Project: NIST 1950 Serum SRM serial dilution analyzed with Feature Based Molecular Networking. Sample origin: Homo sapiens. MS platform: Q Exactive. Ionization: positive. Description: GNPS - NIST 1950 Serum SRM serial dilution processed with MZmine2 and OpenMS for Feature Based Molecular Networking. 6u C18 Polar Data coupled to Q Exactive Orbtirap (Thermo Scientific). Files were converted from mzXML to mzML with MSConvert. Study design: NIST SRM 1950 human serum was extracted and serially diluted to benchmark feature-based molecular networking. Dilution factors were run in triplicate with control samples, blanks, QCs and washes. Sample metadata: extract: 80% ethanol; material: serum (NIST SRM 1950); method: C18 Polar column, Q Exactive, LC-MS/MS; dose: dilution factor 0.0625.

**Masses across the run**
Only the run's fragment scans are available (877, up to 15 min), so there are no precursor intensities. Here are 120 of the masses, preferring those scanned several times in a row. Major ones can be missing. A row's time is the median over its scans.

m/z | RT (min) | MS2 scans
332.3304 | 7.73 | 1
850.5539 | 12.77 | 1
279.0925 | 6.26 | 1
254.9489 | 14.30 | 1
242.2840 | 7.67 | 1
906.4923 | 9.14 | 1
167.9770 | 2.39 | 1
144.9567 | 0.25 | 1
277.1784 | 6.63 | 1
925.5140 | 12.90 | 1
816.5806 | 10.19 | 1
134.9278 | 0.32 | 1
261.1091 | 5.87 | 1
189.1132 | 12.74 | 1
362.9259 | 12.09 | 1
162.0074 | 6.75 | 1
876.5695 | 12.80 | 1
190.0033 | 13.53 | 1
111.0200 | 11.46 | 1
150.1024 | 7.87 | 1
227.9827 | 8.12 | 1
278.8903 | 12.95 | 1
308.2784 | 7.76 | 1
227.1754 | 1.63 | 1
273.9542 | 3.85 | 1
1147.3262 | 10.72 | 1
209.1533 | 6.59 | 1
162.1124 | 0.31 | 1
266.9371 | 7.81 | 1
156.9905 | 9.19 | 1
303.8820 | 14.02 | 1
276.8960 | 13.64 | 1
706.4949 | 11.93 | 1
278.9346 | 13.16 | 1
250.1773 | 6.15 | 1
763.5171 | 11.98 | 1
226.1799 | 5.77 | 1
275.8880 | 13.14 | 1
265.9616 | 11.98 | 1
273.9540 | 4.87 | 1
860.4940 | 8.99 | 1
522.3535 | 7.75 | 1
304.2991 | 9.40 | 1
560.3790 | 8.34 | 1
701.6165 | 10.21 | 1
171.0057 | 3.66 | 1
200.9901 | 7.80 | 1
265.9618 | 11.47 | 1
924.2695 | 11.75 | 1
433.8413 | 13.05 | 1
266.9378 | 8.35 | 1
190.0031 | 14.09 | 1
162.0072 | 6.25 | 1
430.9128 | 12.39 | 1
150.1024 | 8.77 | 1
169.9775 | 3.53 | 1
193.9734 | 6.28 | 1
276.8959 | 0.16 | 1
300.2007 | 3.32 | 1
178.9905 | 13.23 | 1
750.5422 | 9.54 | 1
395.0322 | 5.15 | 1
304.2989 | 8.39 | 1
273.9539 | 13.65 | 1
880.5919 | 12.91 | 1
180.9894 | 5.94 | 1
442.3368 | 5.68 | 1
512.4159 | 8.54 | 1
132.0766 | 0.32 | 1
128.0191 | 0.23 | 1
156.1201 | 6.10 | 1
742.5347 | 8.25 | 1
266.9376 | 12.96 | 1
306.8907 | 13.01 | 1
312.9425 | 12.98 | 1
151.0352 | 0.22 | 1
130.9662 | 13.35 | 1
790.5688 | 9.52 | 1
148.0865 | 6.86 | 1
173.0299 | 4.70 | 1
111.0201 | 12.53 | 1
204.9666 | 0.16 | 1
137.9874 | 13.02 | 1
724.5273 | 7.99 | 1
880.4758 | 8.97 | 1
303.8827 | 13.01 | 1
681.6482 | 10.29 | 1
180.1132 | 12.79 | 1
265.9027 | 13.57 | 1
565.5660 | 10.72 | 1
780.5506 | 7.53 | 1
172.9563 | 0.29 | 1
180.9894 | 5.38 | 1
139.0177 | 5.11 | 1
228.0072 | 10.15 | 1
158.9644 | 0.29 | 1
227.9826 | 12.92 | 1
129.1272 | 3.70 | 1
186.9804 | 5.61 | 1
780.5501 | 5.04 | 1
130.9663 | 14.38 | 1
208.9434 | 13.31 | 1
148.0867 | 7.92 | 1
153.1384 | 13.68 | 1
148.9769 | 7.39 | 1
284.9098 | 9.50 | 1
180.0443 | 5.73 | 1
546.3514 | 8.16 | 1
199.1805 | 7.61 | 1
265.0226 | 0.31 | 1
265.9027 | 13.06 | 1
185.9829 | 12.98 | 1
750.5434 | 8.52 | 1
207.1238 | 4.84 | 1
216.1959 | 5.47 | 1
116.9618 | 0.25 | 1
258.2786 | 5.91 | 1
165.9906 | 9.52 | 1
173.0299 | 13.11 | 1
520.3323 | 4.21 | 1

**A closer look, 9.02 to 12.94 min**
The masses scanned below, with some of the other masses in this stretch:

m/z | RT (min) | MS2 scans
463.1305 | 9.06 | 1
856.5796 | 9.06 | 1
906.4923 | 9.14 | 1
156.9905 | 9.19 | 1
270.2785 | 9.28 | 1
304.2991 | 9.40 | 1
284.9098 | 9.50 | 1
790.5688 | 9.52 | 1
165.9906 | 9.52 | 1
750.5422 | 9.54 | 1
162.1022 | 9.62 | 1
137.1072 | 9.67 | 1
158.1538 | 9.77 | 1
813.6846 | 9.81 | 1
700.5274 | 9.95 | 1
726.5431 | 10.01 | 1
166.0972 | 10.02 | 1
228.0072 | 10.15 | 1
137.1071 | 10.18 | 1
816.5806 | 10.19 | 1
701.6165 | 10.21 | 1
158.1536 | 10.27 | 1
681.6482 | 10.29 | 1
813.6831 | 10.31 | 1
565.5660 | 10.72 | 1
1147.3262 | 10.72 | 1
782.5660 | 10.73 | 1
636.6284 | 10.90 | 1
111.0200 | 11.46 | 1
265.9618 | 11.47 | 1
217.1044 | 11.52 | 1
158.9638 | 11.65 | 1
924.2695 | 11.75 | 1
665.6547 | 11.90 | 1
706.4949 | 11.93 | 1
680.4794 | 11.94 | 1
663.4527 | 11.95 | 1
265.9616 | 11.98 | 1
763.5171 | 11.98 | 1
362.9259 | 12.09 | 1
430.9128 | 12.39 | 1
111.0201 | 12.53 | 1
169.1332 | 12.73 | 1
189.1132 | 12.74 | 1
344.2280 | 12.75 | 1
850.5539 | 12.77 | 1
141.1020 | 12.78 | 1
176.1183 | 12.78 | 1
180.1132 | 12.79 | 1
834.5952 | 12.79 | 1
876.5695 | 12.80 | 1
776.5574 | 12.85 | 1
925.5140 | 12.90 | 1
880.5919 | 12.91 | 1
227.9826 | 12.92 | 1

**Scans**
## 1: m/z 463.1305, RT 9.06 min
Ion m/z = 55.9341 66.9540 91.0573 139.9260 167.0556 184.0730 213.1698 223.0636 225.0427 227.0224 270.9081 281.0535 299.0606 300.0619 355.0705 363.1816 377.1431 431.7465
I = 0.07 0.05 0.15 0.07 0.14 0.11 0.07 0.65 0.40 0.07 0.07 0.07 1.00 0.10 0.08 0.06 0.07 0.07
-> Likely siloxane background ion. (p = 0.99)

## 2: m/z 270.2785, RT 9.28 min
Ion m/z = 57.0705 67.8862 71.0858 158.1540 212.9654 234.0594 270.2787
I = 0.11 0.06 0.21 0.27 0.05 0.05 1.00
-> Likely formula C17H35NO ([M+H]+, ion C17H36NO+). (p = 0.95).
Ranked candidates for C17H35NO [M+H]+:
- N,N-bis(2-ethylhexyl)formamide, CCCCC(CC)CN(C=O)CC(CC)CCCC, p=0.28
- N,N-dioctylformamide, CCCCCCCCN(C=O)CCCCCCCC, p=0.06
- N-octylnonanamide, CCCCCCCCNC(=O)CCCCCCCC, p=0.04
- other, p=0.62
Peak formulas, by exact mass:
- m/z 57.0705 C4H9+
- m/z 71.0858 C5H11+
- m/z 158.1540 C9H20NO+
- m/z 270.2787 precursor

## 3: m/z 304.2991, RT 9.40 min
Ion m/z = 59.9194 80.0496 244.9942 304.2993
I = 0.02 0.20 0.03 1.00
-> Ion formula C21H38N+; adduct and structure open. (p = 1.00). Class: Pyridines and derivatives.
Peak formulas, by exact mass:
- m/z 80.0496 C5H6N+
- m/z 304.2993 precursor

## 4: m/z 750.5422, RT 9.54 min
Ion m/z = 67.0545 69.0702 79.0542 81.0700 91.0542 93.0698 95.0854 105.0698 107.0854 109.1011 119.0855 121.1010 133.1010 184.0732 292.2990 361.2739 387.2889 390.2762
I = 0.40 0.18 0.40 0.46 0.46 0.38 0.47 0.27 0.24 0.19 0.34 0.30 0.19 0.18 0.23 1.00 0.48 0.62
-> Ion formula C43H77NO7P+; adduct and structure open. (p = 1.00). Class: Glycerophospholipids.
Peak formulas, by exact mass:
- m/z 67.0545 C5H7+
- m/z 69.0702 C5H9+
- m/z 79.0542 C6H7+
- m/z 81.0700 C6H9+
- m/z 91.0542 C7H7+
- m/z 93.0698 C7H9+
- m/z 95.0854 C7H11+
- m/z 105.0698 C8H9+
- m/z 107.0854 C8H11+
- m/z 109.1011 C8H13+
- m/z 119.0855 C9H11+
- m/z 121.1010 C9H13+
- m/z 133.1010 C10H13+
- m/z 184.0732 C5H15NO4P+
- m/z 292.2990 C20H38N+
- m/z 361.2739 C23H37O3+
- m/z 387.2889 C25H39O3+
- m/z 390.2762 C20H41NO4P+

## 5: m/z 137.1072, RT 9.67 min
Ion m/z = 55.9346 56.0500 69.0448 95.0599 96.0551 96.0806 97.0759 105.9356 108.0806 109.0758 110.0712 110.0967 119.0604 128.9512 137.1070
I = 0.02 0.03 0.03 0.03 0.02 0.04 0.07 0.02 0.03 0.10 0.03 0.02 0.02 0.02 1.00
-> Ion formula C8H13N2+; adduct and structure open. (p = 0.98).
Peak formulas, by exact mass:
- m/z 56.0500 C3H6N+ (C5H7N lost)
- m/z 69.0448 C3H5N2+ (C5H8 lost)
- m/z 95.0599 C5H7N2+ (C3H6 lost)
- m/z 96.0806 C6H10N+ (C2H3N lost)
- m/z 97.0759 C5H9N2+ (C3H4 lost)
- m/z 108.0806 C7H10N+ (CH3N lost)
- m/z 109.0758 C6H9N2+ (C2H4 lost)
- m/z 110.0967 C7H12N+ (HCN lost)
- m/z 137.1070 precursor

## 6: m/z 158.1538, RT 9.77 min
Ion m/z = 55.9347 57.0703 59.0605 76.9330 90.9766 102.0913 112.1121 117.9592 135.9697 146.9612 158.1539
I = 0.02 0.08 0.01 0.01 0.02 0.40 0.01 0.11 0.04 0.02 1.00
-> Likely formula C9H19NO ([M+H]+, ion C9H20NO+). (p = 0.90).
Peak formulas, by exact mass:
- m/z 57.0703 C4H9+
- m/z 102.0913 C5H12NO+ (C4H8 lost)
- m/z 158.1539 precursor

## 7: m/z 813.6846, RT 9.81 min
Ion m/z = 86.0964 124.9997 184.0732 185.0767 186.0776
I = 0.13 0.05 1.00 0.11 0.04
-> SM 42:2;O2, C47H93N2O6P, [M+H]+; sphingomyelin by its class-specific fragments.
Peak formulas, by exact mass:
- m/z 86.0964 C5H12N+
- m/z 124.9997 C2H6O4P+
- m/z 184.0732 C5H15NO4P+

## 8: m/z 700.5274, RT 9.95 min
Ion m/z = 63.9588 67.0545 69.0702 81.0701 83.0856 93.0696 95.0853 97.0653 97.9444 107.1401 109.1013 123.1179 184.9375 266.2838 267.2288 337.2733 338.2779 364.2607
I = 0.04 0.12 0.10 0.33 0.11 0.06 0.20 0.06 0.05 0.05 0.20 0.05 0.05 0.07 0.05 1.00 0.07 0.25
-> Ion formula C39H75NO7P+; adduct and structure open. (p = 1.00).
Peak formulas, by exact mass:
- m/z 67.0545 C5H7+
- m/z 69.0702 C5H9+
- m/z 81.0701 C6H9+
- m/z 83.0856 C6H11+
- m/z 93.0696 C7H9+
- m/z 95.0853 C7H11+
- m/z 97.0653 C6H9O+
- m/z 109.1013 C8H13+
- m/z 266.2838 C18H36N+
- m/z 337.2733 C21H37O3+
- m/z 364.2607 C18H39NO4P+

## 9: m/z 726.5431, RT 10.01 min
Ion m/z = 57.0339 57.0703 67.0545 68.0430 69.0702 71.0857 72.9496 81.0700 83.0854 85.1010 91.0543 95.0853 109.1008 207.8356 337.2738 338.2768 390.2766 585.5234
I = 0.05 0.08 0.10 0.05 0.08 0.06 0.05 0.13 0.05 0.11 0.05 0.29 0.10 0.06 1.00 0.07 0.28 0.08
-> [M+H]+ of PE O-36:4, C41H76NO7P. (p = 0.91).
Peak formulas, by exact mass:
- m/z 57.0339 C3H5O+
- m/z 57.0703 C4H9+
- m/z 67.0545 C5H7+
- m/z 69.0702 C5H9+
- m/z 71.0857 C5H11+
- m/z 81.0700 C6H9+
- m/z 83.0854 C6H11+
- m/z 85.1010 C6H13+
- m/z 91.0543 C7H7+
- m/z 95.0853 C7H11+
- m/z 109.1008 C8H13+
- m/z 337.2738 C21H37O3+
- m/z 390.2766 C20H41NO4P+
- m/z 585.5234 C39H69O3+

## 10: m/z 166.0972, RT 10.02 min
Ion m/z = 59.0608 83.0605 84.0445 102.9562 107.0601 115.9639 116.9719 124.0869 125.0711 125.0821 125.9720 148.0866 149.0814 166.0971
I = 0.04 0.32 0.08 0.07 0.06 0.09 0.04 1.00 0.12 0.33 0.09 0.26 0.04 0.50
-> Likely formula C8H11N3O ([M+H]+, ion C8H12N3O+). (p = 0.96).
Peak formulas, by exact mass:
- m/z 59.0608 C2H7N2+
- m/z 83.0605 C4H7N2+ (C4H5NO lost)
- m/z 84.0445 C4H6NO+ (C4H6N2 lost)
- m/z 107.0601 C6H7N2+ (C2H5NO lost)
- m/z 124.0869 C6H10N3+ (C2H2O lost)
- m/z 125.0711 C6H9N2O+ (C2H3N lost)
- m/z 148.0866 C8H10N3+ (H2O lost)
- m/z 166.0971 precursor

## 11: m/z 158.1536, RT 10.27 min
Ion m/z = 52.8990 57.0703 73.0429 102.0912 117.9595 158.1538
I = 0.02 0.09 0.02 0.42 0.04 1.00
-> Likely formula C9H19NO ([M+H]+, ion C9H20NO+). (p = 0.97).
Peak formulas, by exact mass:
- m/z 57.0703 C4H9+
- m/z 102.0912 C5H12NO+ (C4H8 lost)
- m/z 158.1538 precursor

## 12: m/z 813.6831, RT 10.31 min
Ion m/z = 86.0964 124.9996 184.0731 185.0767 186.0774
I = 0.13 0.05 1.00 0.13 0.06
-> [M+H]+ of SM 42:2;O2, C47H93N2O6P (rule-based lipid annotation).
Peak formulas, by exact mass:
- m/z 86.0964 C5H12N+
- m/z 124.9996 C2H6O4P+
- m/z 184.0731 C5H15NO4P+

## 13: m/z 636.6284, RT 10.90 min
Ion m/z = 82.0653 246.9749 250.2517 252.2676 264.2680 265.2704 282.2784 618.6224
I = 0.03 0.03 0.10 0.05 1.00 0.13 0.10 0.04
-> Fragments are those of a ceramide. Mass fits Cer 18:1;O2/23:0, C41H81NO3, as [M+H]+.
Peak formulas, by exact mass:
- m/z 250.2517 C17H32N+
- m/z 252.2676 C17H34N+
- m/z 264.2680 C18H34N+
- m/z 282.2784 C18H36NO+

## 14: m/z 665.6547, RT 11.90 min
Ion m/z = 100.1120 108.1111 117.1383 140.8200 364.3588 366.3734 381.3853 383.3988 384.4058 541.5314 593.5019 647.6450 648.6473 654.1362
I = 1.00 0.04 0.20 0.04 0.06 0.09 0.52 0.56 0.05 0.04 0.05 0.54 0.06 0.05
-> Likely formula C42H84N2O3 ([M+H]+, ion C42H85N2O3+). (p = 0.98). Class: Fatty Acyls.
Ranked candidates for C42H84N2O3 [M+H]+:
- CCCCCCCCCCCCCCCCCC(=O)NCCCCCCNC(=O)CCCCCCCCCCC(O)CCCCCC (in silico), p=0.18
- CCCCCCCCCCCCCCCCCC(=O)NCCCCCCNC(=O)CC(O)CCCCCCCCCCCCCCC (in silico), p=0.03
- other, p=0.79
Peak formulas, by exact mass:
- m/z 100.1120 C6H14N+
- m/z 117.1383 C6H17N2+
- m/z 364.3588 C24H46NO+
- m/z 366.3734 C24H48NO+
- m/z 381.3853 C24H49N2O+
- m/z 383.3988 C24H51N2O+
- m/z 541.5314 C33H69N2O3+
- m/z 647.6450 C42H83N2O2+ (H2O lost)

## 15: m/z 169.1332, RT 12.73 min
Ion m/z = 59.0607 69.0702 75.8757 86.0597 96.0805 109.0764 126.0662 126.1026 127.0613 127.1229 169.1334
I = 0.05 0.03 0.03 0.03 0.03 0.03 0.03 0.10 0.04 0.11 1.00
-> Likely formula C9H16N2O ([M+H]+, ion C9H17N2O+). (p = 0.91).
Ranked candidates for C9H16N2O [M+H]+:
- N-(2,3,4,5,6,7-hexahydroazocin-8-yl)acetamide, CC(=O)NC1=NCCCCCC1, p=0.11
- O=C1CCN2CCCCC2CN1, p=0.07
- 10-methyl-3,10-diazabicyclo[4.3.1]decan-4-one, CN1C2CCCC1CC(=O)NC2, p=0.06
- other, p=0.76
Peak formulas, by exact mass:
- m/z 59.0607 C2H7N2+
- m/z 69.0702 C5H9+
- m/z 86.0597 C4H8NO+ (C5H9N lost)
- m/z 96.0805 C6H10N+ (C3H7NO lost)
- m/z 109.0764 C6H9N2+ (C3H8O lost)
- m/z 127.1229 C7H15N2+ (C2H2O lost)
- m/z 169.1334 precursor

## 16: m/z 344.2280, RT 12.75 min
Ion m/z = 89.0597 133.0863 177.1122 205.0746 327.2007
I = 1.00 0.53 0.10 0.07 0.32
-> heptaethylene glycol, OCCOCCOCCOCCOCCOCCOCCO or a close isomer (C14H30O8, [M+NH4]+). (p = 0.97). Class: Organooxygen compounds.
Ranked candidates for C14H30O8 [M+NH4]+:
- heptaethylene glycol, OCCOCCOCCOCCOCCOCCOCCO, p=0.48
- other, p=0.52
Peak formulas, by exact mass:
- m/z 89.0597 C4H9O2+
- m/z 133.0863 C6H13O3+
- m/z 177.1122 C8H17O4+
- m/z 327.2007 C14H31O8+ (NH3 lost)

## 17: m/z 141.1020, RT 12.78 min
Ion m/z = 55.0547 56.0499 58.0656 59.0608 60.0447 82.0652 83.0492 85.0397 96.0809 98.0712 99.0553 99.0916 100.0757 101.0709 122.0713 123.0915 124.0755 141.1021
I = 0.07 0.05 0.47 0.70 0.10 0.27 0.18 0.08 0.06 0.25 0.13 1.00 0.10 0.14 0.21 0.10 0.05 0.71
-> Ion formula C7H13N2O+; adduct and structure open. (p = 1.00).
Peak formulas, by exact mass:
- m/z 55.0547 C4H7+ (C3H6N2O lost)
- m/z 56.0499 C3H6N+ (C4H7NO lost)
- m/z 58.0656 C3H8N+ (C4H5NO lost)
- m/z 59.0608 C2H7N2+ (C5H6O lost)
- m/z 60.0447 C2H6NO+ (C5H7N lost)
- m/z 82.0652 C5H8N+ (C2H5NO lost)
- m/z 83.0492 C5H7O+ (C2H6N2 lost)
- m/z 85.0397 C3H5N2O+ (C4H8 lost)
- m/z 96.0809 C6H10N+ (CH3NO lost)
- m/z 99.0553 C4H7N2O+ (C3H6 lost)
- m/z 99.0916 C5H11N2+ (C2H2O lost)
- m/z 100.0757 C5H10NO+ (C2H3N lost)
- m/z 101.0709 C4H9N2O+ (C3H4 lost)
- m/z 123.0915 C7H11N2+ (H2O lost)
- m/z 124.0755 C7H10NO+ (NH3 lost)
- m/z 141.1021 precursor

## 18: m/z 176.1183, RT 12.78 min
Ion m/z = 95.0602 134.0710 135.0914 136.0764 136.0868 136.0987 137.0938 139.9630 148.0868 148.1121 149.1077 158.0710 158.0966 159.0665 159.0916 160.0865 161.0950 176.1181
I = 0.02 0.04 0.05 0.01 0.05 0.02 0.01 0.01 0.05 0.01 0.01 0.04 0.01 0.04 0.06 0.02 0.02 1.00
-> Ion formula C10H14N3+; adduct and structure open. (p = 0.99).
Peak formulas, by exact mass:
- m/z 95.0602 C5H7N2+ (C5H7N lost)
- m/z 134.0710 C7H8N3+ (C3H6 lost)
- m/z 135.0914 C8H11N2+ (C2H3N lost)
- m/z 136.0868 C7H10N3+ (C3H4 lost)
- m/z 136.0987 C8H12N2+•
- m/z 137.0938 C7H11N3+•
- m/z 148.0868 C8H10N3+ (C2H4 lost)
- m/z 149.1077 C9H13N2+ (HCN lost)
- m/z 159.0916 C10H11N2+ (NH3 lost)
- m/z 160.0865 C9H10N3+ (CH4 lost)
- m/z 161.0950 C9H11N3+•
- m/z 176.1181 precursor

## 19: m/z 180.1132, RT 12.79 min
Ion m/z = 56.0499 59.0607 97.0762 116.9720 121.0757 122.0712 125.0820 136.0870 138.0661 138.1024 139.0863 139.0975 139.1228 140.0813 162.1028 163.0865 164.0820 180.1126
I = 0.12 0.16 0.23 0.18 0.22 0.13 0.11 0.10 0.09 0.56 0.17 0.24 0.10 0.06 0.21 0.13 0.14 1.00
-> Ion formula C9H14N3O+; adduct and structure open. (p = 0.99).
Peak formulas, by exact mass:
- m/z 56.0499 C3H6N+
- m/z 59.0607 C2H7N2+
- m/z 97.0762 C5H9N2+ (C4H5NO lost)
- m/z 121.0757 C7H9N2+ (C2H5NO lost)
- m/z 122.0712 C6H8N3+ (C3H6O lost)
- m/z 136.0870 C7H10N3+ (C2H4O lost)
- m/z 138.0661 C6H8N3O+ (C3H6 lost)
- m/z 138.1024 C7H12N3+ (C2H2O lost)
- m/z 139.0863 C7H11N2O+ (C2H3N lost)
- m/z 140.0813 C6H10N3O+ (C3H4 lost)
- m/z 162.1028 C9H12N3+ (H2O lost)
- m/z 163.0865 C9H11N2O+ (NH3 lost)
- m/z 164.0820 C8H10N3O+ (CH4 lost)
- m/z 180.1126 precursor

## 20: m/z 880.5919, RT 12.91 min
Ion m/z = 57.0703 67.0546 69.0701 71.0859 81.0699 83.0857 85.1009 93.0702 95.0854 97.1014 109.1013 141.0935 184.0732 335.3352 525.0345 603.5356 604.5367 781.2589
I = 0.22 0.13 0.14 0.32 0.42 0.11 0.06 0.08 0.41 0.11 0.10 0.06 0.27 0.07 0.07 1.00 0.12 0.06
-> Ion formula C45H87NO13P+; adduct and structure open. (p = 0.98). Class: Glycerophospholipids.
Peak formulas, by exact mass:
- m/z 57.0703 C4H9+
- m/z 67.0546 C5H7+
- m/z 69.0701 C5H9+
- m/z 71.0859 C5H11+
- m/z 81.0699 C6H9+
- m/z 83.0857 C6H11+
- m/z 85.1009 C6H13+
- m/z 93.0702 C7H9+
- m/z 95.0854 C7H11+
- m/z 97.1014 C7H13+
- m/z 109.1013 C8H13+
- m/z 184.0732 C5H15NO4P+
- m/z 603.5356 C39H71O4+

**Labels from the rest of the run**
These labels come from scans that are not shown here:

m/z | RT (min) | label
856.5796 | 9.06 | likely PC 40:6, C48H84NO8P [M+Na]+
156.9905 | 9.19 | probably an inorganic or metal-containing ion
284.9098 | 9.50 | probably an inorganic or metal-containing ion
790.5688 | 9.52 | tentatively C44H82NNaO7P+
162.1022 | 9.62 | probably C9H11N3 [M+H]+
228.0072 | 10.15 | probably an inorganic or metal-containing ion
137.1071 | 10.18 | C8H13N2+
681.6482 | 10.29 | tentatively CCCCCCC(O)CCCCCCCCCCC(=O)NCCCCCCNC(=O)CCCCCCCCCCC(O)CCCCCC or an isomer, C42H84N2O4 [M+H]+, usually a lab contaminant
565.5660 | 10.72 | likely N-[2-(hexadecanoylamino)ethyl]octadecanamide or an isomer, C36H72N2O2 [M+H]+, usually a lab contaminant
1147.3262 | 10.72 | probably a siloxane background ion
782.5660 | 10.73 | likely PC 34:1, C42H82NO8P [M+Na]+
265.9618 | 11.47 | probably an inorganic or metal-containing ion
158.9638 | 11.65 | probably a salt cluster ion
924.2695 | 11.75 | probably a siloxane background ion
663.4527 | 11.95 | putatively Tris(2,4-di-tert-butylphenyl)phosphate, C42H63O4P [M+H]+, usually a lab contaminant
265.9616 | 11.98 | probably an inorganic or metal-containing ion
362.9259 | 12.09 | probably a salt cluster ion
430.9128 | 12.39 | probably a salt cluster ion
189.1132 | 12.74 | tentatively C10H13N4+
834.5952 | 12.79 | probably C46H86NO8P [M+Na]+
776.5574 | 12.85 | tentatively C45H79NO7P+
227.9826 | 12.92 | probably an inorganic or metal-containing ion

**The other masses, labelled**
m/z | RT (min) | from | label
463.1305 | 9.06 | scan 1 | probably a siloxane background ion
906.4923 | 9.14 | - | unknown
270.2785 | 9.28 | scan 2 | probably C17H35NO [M+H]+
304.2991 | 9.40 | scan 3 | C21H38N+
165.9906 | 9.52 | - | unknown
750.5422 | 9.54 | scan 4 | C43H77NO7P+
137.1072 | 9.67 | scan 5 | C8H13N2+
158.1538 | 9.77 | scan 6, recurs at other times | probably C9H19NO [M+H]+ (perhaps background, or a peak's tail)
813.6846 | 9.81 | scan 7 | SM 42:2;O2, C47H93N2O6P [M+H]+
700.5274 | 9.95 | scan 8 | C39H75NO7P+
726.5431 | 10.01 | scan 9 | PE O-36:4, C41H76NO7P [M+H]+
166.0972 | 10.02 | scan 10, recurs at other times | probably C8H11N3O [M+H]+ (perhaps background, or a peak's tail)
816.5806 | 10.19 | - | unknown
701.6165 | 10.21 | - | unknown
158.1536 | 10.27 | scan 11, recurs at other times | probably C9H19NO [M+H]+ (perhaps background, or a peak's tail)
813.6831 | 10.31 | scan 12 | SM 42:2;O2, C47H93N2O6P [M+H]+
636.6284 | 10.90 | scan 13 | Cer 18:1;O2/23:0, C41H81NO3 [M+H]+
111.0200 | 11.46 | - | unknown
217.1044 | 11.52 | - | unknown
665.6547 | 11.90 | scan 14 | probably C42H84N2O3 [M+H]+
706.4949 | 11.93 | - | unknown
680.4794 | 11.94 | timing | probably [M+NH4]+ of the molecule that gives 663.4527 (putatively Tris(2,4-di-tert-butylphenyl)phosphate), usually a lab contaminant
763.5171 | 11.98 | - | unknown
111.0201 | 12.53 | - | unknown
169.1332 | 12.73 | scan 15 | probably C9H16N2O [M+H]+
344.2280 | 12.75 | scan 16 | heptaethylene glycol or an isomer, C14H30O8 [M+NH4]+, usually a lab contaminant
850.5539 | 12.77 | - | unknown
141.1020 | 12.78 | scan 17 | C7H13N2O+
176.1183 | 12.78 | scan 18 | C10H14N3+
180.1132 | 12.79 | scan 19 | C9H14N3O+
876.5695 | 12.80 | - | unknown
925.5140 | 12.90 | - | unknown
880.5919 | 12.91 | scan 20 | C45H87NO13P+

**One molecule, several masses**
- At 11.95 min, 2 masses probably come from one molecule, putatively Tris(2,4-di-tert-butylphenyl)phosphate (C42H63O4P), usually a lab contaminant: 663.4527 [M+H]+ and 680.4794 [M+NH4]+.